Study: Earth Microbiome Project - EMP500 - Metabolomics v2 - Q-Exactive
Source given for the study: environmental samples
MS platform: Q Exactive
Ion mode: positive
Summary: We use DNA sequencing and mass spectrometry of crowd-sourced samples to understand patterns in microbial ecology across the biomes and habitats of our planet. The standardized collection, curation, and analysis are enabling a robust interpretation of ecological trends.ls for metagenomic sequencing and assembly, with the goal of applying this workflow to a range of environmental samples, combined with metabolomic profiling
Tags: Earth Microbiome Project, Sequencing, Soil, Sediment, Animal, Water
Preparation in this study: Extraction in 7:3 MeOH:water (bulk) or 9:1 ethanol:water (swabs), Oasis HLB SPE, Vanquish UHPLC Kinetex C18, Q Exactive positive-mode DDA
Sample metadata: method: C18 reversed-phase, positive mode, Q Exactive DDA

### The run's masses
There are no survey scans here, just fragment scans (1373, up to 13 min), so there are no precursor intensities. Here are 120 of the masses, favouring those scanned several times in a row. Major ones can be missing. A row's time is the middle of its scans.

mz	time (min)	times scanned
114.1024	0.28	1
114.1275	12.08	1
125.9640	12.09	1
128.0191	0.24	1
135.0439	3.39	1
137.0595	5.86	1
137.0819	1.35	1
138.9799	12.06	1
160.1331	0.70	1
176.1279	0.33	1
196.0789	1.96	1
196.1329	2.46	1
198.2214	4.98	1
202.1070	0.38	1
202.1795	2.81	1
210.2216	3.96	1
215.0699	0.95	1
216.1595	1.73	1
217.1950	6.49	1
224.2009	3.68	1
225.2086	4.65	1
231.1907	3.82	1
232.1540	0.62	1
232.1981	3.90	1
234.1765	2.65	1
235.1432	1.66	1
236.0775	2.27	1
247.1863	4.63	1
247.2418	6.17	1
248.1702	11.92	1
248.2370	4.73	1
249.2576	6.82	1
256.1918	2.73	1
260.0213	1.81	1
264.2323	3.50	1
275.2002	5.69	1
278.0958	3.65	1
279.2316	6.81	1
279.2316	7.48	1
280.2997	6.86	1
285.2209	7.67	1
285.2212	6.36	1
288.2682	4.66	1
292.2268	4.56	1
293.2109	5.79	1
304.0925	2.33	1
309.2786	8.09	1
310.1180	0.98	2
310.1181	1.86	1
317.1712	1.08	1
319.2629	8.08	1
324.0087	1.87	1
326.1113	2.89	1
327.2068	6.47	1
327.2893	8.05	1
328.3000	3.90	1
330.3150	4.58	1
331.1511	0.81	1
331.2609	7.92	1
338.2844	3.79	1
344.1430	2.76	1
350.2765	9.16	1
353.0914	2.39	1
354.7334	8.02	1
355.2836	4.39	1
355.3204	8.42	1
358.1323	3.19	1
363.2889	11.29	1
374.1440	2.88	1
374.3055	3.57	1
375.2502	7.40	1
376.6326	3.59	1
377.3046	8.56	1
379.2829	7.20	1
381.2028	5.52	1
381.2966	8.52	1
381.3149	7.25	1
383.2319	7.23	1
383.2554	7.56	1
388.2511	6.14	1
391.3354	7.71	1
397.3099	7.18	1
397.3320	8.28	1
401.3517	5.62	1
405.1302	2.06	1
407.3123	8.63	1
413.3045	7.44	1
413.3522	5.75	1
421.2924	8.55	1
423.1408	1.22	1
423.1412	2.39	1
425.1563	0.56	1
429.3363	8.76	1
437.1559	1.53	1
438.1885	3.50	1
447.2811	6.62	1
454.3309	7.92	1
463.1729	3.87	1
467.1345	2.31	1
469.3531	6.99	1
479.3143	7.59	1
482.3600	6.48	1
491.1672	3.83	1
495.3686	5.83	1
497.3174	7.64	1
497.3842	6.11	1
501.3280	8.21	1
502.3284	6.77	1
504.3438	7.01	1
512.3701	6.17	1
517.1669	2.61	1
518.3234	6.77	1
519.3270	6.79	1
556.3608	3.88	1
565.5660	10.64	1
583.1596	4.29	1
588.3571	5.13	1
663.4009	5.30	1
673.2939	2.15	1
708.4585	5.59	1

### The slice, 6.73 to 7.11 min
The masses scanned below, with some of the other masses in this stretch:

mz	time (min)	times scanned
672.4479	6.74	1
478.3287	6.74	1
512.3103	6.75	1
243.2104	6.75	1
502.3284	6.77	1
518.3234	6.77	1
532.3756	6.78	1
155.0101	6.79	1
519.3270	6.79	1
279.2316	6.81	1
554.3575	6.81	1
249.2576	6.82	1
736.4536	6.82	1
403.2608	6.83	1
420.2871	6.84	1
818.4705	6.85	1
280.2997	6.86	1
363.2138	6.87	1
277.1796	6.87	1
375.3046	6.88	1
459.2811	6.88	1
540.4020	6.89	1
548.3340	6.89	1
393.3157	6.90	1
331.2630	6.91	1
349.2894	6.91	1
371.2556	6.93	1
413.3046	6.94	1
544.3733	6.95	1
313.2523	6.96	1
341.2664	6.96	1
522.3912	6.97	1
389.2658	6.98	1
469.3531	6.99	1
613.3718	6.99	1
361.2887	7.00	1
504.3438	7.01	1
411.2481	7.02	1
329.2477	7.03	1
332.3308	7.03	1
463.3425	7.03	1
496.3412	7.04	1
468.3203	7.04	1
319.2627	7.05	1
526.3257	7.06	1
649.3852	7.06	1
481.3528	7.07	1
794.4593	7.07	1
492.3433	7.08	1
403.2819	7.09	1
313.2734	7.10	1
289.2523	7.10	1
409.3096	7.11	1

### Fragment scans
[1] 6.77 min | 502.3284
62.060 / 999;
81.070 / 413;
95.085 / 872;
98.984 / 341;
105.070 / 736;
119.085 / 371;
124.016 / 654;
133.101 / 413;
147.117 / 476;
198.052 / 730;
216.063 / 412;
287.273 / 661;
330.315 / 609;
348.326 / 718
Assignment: Formula candidates: C26H49NO6P+, score 0.51. If right, neutral C26H48NO6P, [M+H]+. Assuming C26H49NO6P+: fragments: 348.326 C23H42NO+, 330.315 C23H40N+, 287.273 C21H35+, 216.063 C5H15NO6P+, 198.052 C5H13NO5P+, 147.117 C11H15+, 133.101 C10H13+, 124.016 C2H7NO3P+, 119.085 C9H11+, 105.070 C8H9+, 98.984 H4O4P+, 95.085 C7H11+, 81.070 C6H9+, 62.060 C2H8NO+.

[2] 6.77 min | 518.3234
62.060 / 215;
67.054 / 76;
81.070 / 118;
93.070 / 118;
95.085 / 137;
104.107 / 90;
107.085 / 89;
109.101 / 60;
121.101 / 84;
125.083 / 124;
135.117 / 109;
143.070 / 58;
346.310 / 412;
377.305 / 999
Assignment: Level 3: LPE 21:3 | C26H48NO7P | [M+H]+.
Peak formulas, by exact mass:
- 377.305 = C24H41O3+
- 346.310 = C23H40NO+
- 143.070 = C7H11O3+
- 135.117 = C10H15+
- 109.101 = C8H13+
- 107.085 = C8H11+
- 95.085 = C7H11+
- 93.070 = C7H9+
- 81.070 = C6H9+
- 67.054 = C5H7+
- 62.060 = C2H8NO+

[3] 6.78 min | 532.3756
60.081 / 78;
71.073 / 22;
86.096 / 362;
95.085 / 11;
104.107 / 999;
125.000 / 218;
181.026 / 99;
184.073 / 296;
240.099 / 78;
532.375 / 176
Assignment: Tentatively the lipid LPC O-20:3 (C28H54NO6P, [M+H]+).
Peak formulas, by exact mass:
- 532.375 = precursor
- 240.099 = C8H19NO5P+
- 184.073 = C5H15NO4P+
- 181.026 = C5H10O5P+
- 125.000 = C2H6O4P+
- 104.107 = C5H14NO+
- 86.096 = C5H12N+
- 60.081 = C3H10N+

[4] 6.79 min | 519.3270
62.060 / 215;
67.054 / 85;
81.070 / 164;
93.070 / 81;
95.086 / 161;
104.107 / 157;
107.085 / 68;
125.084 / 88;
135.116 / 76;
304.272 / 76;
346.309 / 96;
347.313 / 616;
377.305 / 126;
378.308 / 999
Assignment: Composition C26H49NO7P+; not identified further. The selected precursor is its M+1 isotope peak.

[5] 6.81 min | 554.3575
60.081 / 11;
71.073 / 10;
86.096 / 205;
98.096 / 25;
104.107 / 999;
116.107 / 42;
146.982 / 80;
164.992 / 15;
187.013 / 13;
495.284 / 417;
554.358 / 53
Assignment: Comes out with scan 3, and the two masses fit one molecule, C28H54NO6P, as [M+H]+ there and [M+Na]+ here. That would make the ion C28H54NNaO6P+.
Peak formulas, by exact mass:
- 554.358 = precursor
- 495.284 = C25H45NaO6P+
- 146.982 = C2H5NaO4P+
- 116.107 = C6H14NO+
- 104.107 = C5H14NO+
- 86.096 = C5H12N+

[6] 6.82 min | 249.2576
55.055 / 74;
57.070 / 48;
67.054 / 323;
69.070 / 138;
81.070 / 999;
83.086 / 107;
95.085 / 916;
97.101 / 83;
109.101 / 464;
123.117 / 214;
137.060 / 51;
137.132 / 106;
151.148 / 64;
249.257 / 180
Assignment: Composition C18H33+; not identified further.
Peak formulas, by exact mass:
- 249.257 = precursor
- 151.148 = C11H19+
- 137.132 = C10H17+
- 123.117 = C9H15+
- 109.101 = C8H13+
- 97.101 = C7H13+
- 95.085 = C7H11+
- 83.086 = C6H11+
- 81.070 = C6H9+
- 69.070 = C5H9+
- 67.054 = C5H7+
- 57.070 = C4H9+
- 55.055 = C4H7+

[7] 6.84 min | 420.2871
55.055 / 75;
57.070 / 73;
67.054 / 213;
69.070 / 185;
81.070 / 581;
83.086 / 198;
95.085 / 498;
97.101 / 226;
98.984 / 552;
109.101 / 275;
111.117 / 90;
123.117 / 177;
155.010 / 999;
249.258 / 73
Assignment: Tentative composition C21H43NO5P+. Another ion of the same compound would help confirm this.
Peak formulas, by exact mass:
- 249.258 = C18H33+
- 155.010 = C3H8O5P+
- 123.117 = C9H15+
- 111.117 = C8H15+
- 109.101 = C8H13+
- 98.984 = H4O4P+
- 97.101 = C7H13+
- 95.085 = C7H11+
- 83.086 = C6H11+
- 81.070 = C6H9+
- 69.070 = C5H9+
- 67.054 = C5H7+
- 57.070 = C4H9+
- 55.055 = C4H7+

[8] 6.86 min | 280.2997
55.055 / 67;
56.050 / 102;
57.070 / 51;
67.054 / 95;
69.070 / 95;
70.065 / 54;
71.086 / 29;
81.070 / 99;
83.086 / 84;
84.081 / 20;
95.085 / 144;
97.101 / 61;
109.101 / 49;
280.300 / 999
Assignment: Likely formula C19H37N ([M+H]+, ion C19H38N+).
Peak formulas, by exact mass:
- 280.300 = precursor
- 109.101 = C8H13+
- 97.101 = C7H13+
- 95.085 = C7H11+
- 84.081 = C5H10N+
- 83.086 = C6H11+
- 81.070 = C6H9+
- 71.086 = C5H11+
- 70.065 = C4H8N+
- 69.070 = C5H9+
- 67.054 = C5H7+
- 57.070 = C4H9+
- 56.050 = C3H6N+
- 55.055 = C4H7+

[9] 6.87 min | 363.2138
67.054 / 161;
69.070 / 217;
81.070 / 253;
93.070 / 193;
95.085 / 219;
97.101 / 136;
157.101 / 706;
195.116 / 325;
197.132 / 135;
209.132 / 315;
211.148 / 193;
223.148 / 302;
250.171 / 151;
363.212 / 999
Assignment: Likely formula C19H32O5 ([M+Na]+, ion C19H32NaO5+). Another ion of the same compound would help confirm this.
Peak formulas, by exact mass:
- 363.212 = precursor
- 223.148 = C17H19+
- 211.148 = C16H19+
- 209.132 = C16H17+
- 197.132 = C15H17+
- 195.116 = C15H15+
- 157.101 = C12H13+
- 97.101 = C7H13+
- 95.085 = C7H11+
- 93.070 = C7H9+
- 81.070 = C6H9+
- 69.070 = C5H9+
- 67.054 = C5H7+

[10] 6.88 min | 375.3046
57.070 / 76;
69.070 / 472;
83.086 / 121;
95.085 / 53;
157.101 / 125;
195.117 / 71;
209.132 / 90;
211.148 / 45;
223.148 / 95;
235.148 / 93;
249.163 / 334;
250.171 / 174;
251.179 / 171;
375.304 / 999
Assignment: Composition C28H39+; not identified further.
Peak formulas, by exact mass:
- 375.304 = precursor
- 251.179 = C19H23+
- 250.171 = C19H22+•
- 249.163 = C19H21+
- 235.148 = C18H19+
- 223.148 = C17H19+
- 211.148 = C16H19+
- 209.132 = C16H17+
- 195.117 = C15H15+
- 157.101 = C12H13+
- 95.085 = C7H11+
- 83.086 = C6H11+
- 69.070 = C5H9+
- 57.070 = C4H9+

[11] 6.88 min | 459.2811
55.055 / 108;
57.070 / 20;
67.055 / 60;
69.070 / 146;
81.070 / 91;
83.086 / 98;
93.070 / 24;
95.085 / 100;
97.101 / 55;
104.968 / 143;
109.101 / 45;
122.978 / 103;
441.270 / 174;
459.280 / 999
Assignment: Mass differences fit H2O to 441.270. Fragments with one fitting formula: 109.101 C8H13+, 97.101 C7H13+, 95.085 C7H11+, 93.070 C7H9+, 83.086 C6H11+, 81.070 C6H9+, 69.070 C5H9+, 67.055 C5H7+.

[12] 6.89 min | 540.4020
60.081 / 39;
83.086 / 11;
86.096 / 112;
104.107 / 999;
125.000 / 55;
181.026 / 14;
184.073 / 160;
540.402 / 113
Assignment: Composition C27H59NO7P+; not identified further.
Peak formulas, by exact mass:
- 540.402 = precursor
- 184.073 = C5H15NO4P+
- 125.000 = C2H6O4P+
- 104.107 = C5H14NO+
- 86.096 = C5H12N+

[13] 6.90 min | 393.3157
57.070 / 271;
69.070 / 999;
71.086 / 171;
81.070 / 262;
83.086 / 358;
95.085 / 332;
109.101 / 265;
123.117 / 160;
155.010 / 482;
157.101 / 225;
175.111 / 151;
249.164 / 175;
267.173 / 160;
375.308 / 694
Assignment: Fragments with one fitting formula: 157.101 C12H13+, 123.117 C9H15+, 109.101 C8H13+, 95.085 C7H11+, 83.086 C6H11+, 81.070 C6H9+, 71.086 C5H11+, 69.070 C5H9+, 57.070 C4H9+.

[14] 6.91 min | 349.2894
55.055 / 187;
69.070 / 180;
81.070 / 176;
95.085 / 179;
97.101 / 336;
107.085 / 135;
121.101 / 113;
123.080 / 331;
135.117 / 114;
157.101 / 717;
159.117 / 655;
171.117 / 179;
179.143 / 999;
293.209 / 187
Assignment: Tentative composition C26H37+. May be an in-source fragment.
Peak formulas, by exact mass:
- 171.117 = C13H15+
- 159.117 = C12H15+
- 157.101 = C12H13+
- 135.117 = C10H15+
- 107.085 = C8H11+
- 97.101 = C7H13+
- 95.085 = C7H11+
- 81.070 = C6H9+
- 69.070 = C5H9+
- 55.055 = C4H7+

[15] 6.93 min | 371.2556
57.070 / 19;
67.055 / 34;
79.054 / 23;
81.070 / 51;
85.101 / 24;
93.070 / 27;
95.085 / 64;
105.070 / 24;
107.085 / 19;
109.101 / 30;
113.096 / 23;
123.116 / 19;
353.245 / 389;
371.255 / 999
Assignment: Composition C22H36NaO3+; not identified further.
Peak formulas, by exact mass:
- 371.255 = precursor
- 353.245 = C22H34NaO2+
- 123.116 = C9H15+
- 113.096 = C7H13O+
- 109.101 = C8H13+
- 107.085 = C8H11+
- 105.070 = C8H9+
- 95.085 = C7H11+
- 93.070 = C7H9+
- 85.101 = C6H13+
- 81.070 = C6H9+
- 79.054 = C6H7+
- 67.055 = C5H7+
- 57.070 = C4H9+

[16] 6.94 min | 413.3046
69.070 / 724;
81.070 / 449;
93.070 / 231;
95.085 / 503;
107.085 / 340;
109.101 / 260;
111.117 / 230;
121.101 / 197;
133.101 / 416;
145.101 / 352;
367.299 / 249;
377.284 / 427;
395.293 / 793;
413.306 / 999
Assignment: Composition C27H41O3+; not identified further. Likely class: Steroids and steroid derivatives.
Peak formulas, by exact mass:
- 413.306 = precursor
- 395.293 = C27H39O2+
- 377.284 = C27H37O+
- 367.299 = C26H39O+
- 145.101 = C11H13+
- 133.101 = C10H13+
- 111.117 = C8H15+
- 109.101 = C8H13+
- 107.085 = C8H11+
- 95.085 = C7H11+
- 93.070 = C7H9+
- 81.070 = C6H9+
- 69.070 = C5H9+

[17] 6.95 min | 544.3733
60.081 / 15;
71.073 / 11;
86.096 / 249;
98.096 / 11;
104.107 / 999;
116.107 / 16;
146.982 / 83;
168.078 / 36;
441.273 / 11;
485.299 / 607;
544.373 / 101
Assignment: Probably LPC O-19:1, C27H56NO6P, as [M+Na]+.
Peak formulas, by exact mass:
- 544.373 = precursor
- 485.299 = C24H47NaO6P+
- 146.982 = C2H5NaO4P+
- 104.107 = C5H14NO+
- 86.096 = C5H12N+

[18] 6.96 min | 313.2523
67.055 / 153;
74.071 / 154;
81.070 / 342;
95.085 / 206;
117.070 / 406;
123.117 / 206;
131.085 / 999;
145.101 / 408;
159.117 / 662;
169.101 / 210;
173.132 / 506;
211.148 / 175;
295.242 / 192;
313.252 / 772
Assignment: Composition C22H33O+; not identified further.
Peak formulas, by exact mass:
- 313.252 = precursor
- 295.242 = C22H31+
- 211.148 = C16H19+
- 173.132 = C13H17+
- 169.101 = C13H13+
- 159.117 = C12H15+
- 145.101 = C11H13+
- 131.085 = C10H11+
- 123.117 = C9H15+
- 117.070 = C9H9+
- 95.085 = C7H11+
- 81.070 = C6H9+
- 67.055 = C5H7+

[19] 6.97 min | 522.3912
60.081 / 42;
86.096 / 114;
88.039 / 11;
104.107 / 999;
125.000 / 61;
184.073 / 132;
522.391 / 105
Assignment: Appears at about the same time as scan 17, and the two masses fit one molecule, C27H56NO6P, as [M+Na]+ there and [M+H]+ here. [M+H]+ of LPC O-19:1, C27H56NO6P.
Peak formulas, by exact mass:
- 522.391 = precursor
- 184.073 = C5H15NO4P+
- 125.000 = C2H6O4P+
- 104.107 = C5H14NO+
- 86.096 = C5H12N+
- 60.081 = C3H10N+

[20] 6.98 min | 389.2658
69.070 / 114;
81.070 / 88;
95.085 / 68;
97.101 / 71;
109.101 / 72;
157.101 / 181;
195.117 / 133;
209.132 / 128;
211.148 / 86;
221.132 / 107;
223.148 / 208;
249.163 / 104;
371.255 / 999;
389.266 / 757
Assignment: Likely formula C22H38O4 ([M+Na]+, ion C22H38NaO4+). A better scan would help confirm this.
Peak formulas, by exact mass:
- 389.266 = precursor
- 371.255 = C22H36NaO3+
- 211.148 = C16H19+
- 209.132 = C16H17+
- 195.117 = C15H15+
- 157.101 = C12H13+
- 109.101 = C8H13+
- 97.101 = C7H13+
- 95.085 = C7H11+
- 81.070 = C6H9+
- 69.070 = C5H9+
Structure candidates for C22H38O4 [M+Na]+, most likely first:
- C=CC(O)(CC=CC1C(O)CC(=O)C1CCCCCCCO)CCCC 0.18
- CCCCCC(O)C=CC1C(CCCCCCC(=O)O)=C(CC)CC1O 0.06
- 7-[2-(3-hydroxydec-1-enyl)-5-oxocyclopentyl]heptanoic acid, CCCCCCCC(O)C=CC1CCC(=O)C1CCCCCCC(=O)O 0.05
- CCCCC(C)(O)CC=CC1C(O)CC(=O)C1CCCCCCC(C)=O 0.04
- not listed 0.67

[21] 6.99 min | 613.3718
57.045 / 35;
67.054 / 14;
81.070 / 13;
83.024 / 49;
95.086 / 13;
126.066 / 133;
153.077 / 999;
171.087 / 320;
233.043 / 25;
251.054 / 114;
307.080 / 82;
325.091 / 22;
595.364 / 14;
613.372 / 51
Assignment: Formula candidates: C30H54N4O7P+, score 0.80. If right, neutral C30H53N4O7P, [M+H]+. Assuming C30H54N4O7P+: assigned ions: 307.080 C9H16N4O6P+, 251.054 C6H12N4O5P+, 171.087 C6H11N4O2+, 153.077 C6H9N4O+, 126.066 C5H8N3O+, 83.024 C3H3N2O+.

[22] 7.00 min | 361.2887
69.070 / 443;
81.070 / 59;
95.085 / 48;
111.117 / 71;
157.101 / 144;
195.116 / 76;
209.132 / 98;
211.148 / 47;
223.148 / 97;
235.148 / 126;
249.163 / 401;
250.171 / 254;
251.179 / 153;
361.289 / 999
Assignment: Tentative composition C27H37+.
Peak formulas, by exact mass:
- 361.289 = precursor
- 251.179 = C19H23+
- 250.171 = C19H22+•
- 249.163 = C19H21+
- 235.148 = C18H19+
- 223.148 = C17H19+
- 211.148 = C16H19+
- 209.132 = C16H17+
- 195.116 = C15H15+
- 157.101 = C12H13+
- 111.117 = C8H15+
- 95.085 = C7H11+
- 81.070 = C6H9+
- 69.070 = C5H9+

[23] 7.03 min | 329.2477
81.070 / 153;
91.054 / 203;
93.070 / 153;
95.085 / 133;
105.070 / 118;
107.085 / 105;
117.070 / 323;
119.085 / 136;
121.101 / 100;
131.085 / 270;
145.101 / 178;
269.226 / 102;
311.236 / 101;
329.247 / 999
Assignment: Probably FA 22:5;O, C22H34O3, as [M+H-H2O]+.
Peak formulas, by exact mass:
- 329.247 = precursor
- 311.236 = C22H31O+
- 269.226 = C20H29+
- 145.101 = C11H13+
- 131.085 = C10H11+
- 119.085 = C9H11+
- 117.070 = C9H9+
- 107.085 = C8H11+
- 105.070 = C8H9+
- 95.085 = C7H11+
- 93.070 = C7H9+
- 91.054 = C7H7+
- 81.070 = C6H9+

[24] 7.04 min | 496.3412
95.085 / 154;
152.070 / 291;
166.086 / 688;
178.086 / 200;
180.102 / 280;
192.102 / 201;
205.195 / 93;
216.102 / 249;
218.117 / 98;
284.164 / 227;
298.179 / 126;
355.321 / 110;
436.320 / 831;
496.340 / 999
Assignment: Composition C31H46NO4+; not identified further.
Peak formulas, by exact mass:
- 496.340 = precursor
- 436.320 = C29H42NO2+
- 298.179 = C19H24NO2+
- 284.164 = C18H22NO2+
- 218.117 = C13H16NO2+
- 216.102 = C13H14NO2+
- 205.195 = C15H25+
- 192.102 = C11H14NO2+
- 180.102 = C10H14NO2+
- 178.086 = C10H12NO2+
- 166.086 = C9H12NO2+
- 152.070 = C8H10NO2+
- 95.085 = C7H11+

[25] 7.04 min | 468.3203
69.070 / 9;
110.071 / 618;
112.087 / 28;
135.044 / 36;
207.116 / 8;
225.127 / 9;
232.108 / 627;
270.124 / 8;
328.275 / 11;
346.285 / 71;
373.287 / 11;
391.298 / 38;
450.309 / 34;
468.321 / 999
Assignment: Fragments with one fitting formula: 110.071 C5H8N3+. Formula candidates: C28H42N3O3+, score 0.27. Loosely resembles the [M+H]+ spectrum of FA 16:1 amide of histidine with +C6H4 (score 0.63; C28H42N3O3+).

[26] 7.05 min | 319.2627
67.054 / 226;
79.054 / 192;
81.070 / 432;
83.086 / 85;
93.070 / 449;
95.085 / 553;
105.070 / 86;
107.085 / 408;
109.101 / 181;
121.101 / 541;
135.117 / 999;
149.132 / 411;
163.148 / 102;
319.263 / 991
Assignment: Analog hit: FA 18:3;O | [M+H-H2O]+ | delta +42.0470 | +C3H6. Ion formula C21H35O2+. Suggests C3H6 more (longer chain). The formula is firmer than the structure.
Peak formulas, by exact mass:
- 319.263 = precursor
- 163.148 = C12H19+
- 149.132 = C11H17+
- 135.117 = C10H15+
- 109.101 = C8H13+
- 107.085 = C8H11+
- 105.070 = C8H9+
- 95.085 = C7H11+
- 93.070 = C7H9+
- 83.086 = C6H11+
- 81.070 = C6H9+
- 79.054 = C6H7+

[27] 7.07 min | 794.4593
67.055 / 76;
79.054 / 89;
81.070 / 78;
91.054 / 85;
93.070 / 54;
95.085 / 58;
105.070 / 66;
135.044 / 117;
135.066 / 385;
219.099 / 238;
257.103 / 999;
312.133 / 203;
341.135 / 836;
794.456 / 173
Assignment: Fragments with one fitting formula: 135.066 C6H7N4+, 105.070 C8H9+, 95.085 C7H11+, 93.070 C7H9+, 91.054 C7H7+, 81.070 C6H9+, 79.054 C6H7+, 67.055 C5H7+.

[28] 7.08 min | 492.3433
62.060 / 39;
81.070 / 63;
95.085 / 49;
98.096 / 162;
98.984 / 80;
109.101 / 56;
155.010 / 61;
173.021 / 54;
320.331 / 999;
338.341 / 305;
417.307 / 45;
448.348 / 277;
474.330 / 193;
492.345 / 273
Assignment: Probably LPE O-20:2, C25H50NO6P, as [M+H]+.
Peak formulas, by exact mass:
- 492.345 = precursor
- 338.341 = C22H44NO+
- 320.331 = C22H42N+
- 173.021 = C3H10O6P+
- 155.010 = C3H8O5P+
- 109.101 = C8H13+
- 98.984 = H4O4P+
- 98.096 = C6H12N+
- 95.085 = C7H11+
- 81.070 = C6H9+

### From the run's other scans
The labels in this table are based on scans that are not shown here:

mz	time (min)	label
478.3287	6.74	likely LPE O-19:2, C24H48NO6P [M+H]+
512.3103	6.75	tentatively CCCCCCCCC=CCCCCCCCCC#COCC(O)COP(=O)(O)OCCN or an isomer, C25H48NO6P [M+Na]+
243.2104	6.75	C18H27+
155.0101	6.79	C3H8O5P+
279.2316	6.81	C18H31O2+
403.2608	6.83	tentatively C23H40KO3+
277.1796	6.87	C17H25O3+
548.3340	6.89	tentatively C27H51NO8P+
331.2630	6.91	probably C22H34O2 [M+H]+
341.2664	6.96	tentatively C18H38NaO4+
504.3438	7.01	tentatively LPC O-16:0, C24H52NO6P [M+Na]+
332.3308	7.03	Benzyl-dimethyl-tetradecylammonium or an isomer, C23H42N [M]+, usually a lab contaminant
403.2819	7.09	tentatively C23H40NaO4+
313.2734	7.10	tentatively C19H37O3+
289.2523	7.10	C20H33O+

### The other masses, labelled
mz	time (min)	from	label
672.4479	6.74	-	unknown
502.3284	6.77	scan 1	unknown
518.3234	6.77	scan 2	LPE 21:3, C26H48NO7P [M+H]+
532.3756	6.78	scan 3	tentatively LPC O-20:3, C28H54NO6P [M+H]+
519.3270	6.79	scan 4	perhaps an isotope peak of C26H49NO7P+
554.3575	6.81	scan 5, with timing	probably [M+Na]+ of the molecule that gives 532.3756 (tentatively LPC O-20:3)
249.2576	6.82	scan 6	C18H33+
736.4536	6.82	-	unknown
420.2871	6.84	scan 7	tentatively C21H43NO5P+
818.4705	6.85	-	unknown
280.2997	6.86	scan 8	probably C19H37N [M+H]+
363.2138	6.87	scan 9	probably C19H32O5 [M+Na]+
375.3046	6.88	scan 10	C28H39+
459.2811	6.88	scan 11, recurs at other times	unknown (perhaps background, or a peak's tail)
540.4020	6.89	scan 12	C27H59NO7P+
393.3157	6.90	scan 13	unknown
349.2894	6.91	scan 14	tentatively C26H37+
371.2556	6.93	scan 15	C22H36NaO3+
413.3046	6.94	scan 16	C27H41O3+
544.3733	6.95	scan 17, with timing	probably [M+Na]+ of the molecule that gives 522.3912 (LPC O-19:1)
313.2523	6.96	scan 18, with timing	probably [M+H-H2O]+ of the molecule that gives 331.2630 (C22H34O2)
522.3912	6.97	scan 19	LPC O-19:1, C27H56NO6P [M+H]+
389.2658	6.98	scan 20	probably C22H38O4 [M+Na]+
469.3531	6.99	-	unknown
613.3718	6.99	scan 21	unknown
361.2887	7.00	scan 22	tentatively C27H37+
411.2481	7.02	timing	probably [M+2Na-H]+ of the molecule that gives 389.2658 (C22H38O4)
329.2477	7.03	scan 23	likely FA 22:5;O, C22H34O3 [M+H-H2O]+
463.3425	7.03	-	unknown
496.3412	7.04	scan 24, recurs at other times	C31H46NO4+ (perhaps background, or a peak's tail)
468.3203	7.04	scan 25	unknown
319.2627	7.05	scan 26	C21H35O2+
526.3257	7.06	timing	probably [M+2Na-H]+ of the molecule that gives 504.3438 (tentatively LPC O-16:0)
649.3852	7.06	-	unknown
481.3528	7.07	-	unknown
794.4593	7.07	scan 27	unknown
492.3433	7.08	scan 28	likely LPE O-20:2, C25H50NO6P [M+H]+
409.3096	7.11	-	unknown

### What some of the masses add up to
- At 6.78 min, 2 masses probably come from one molecule, tentatively LPC O-20:3 (C28H54NO6P): 532.3756 [M+H]+ and 554.3575 [M+Na]+.
- At 6.91 min, 2 masses probably come from one molecule, C22H34O2: 331.2630 [M+H]+ and 313.2523 [M+H-H2O]+.
- At 6.97 min, 2 masses probably come from one molecule, LPC O-19:1 (C27H56NO6P): 522.3912 [M+H]+ and 544.3733 [M+Na]+.
- At 6.98 min, 2 masses probably come from one molecule, C22H38O4: 389.2658 [M+Na]+ and 411.2481 [M+2Na-H]+.
- At 7.01 min, 2 masses probably come from one molecule, tentatively LPC O-16:0 (C24H52NO6P): 504.3438 [M+Na]+ and 526.3257 [M+2Na-H]+.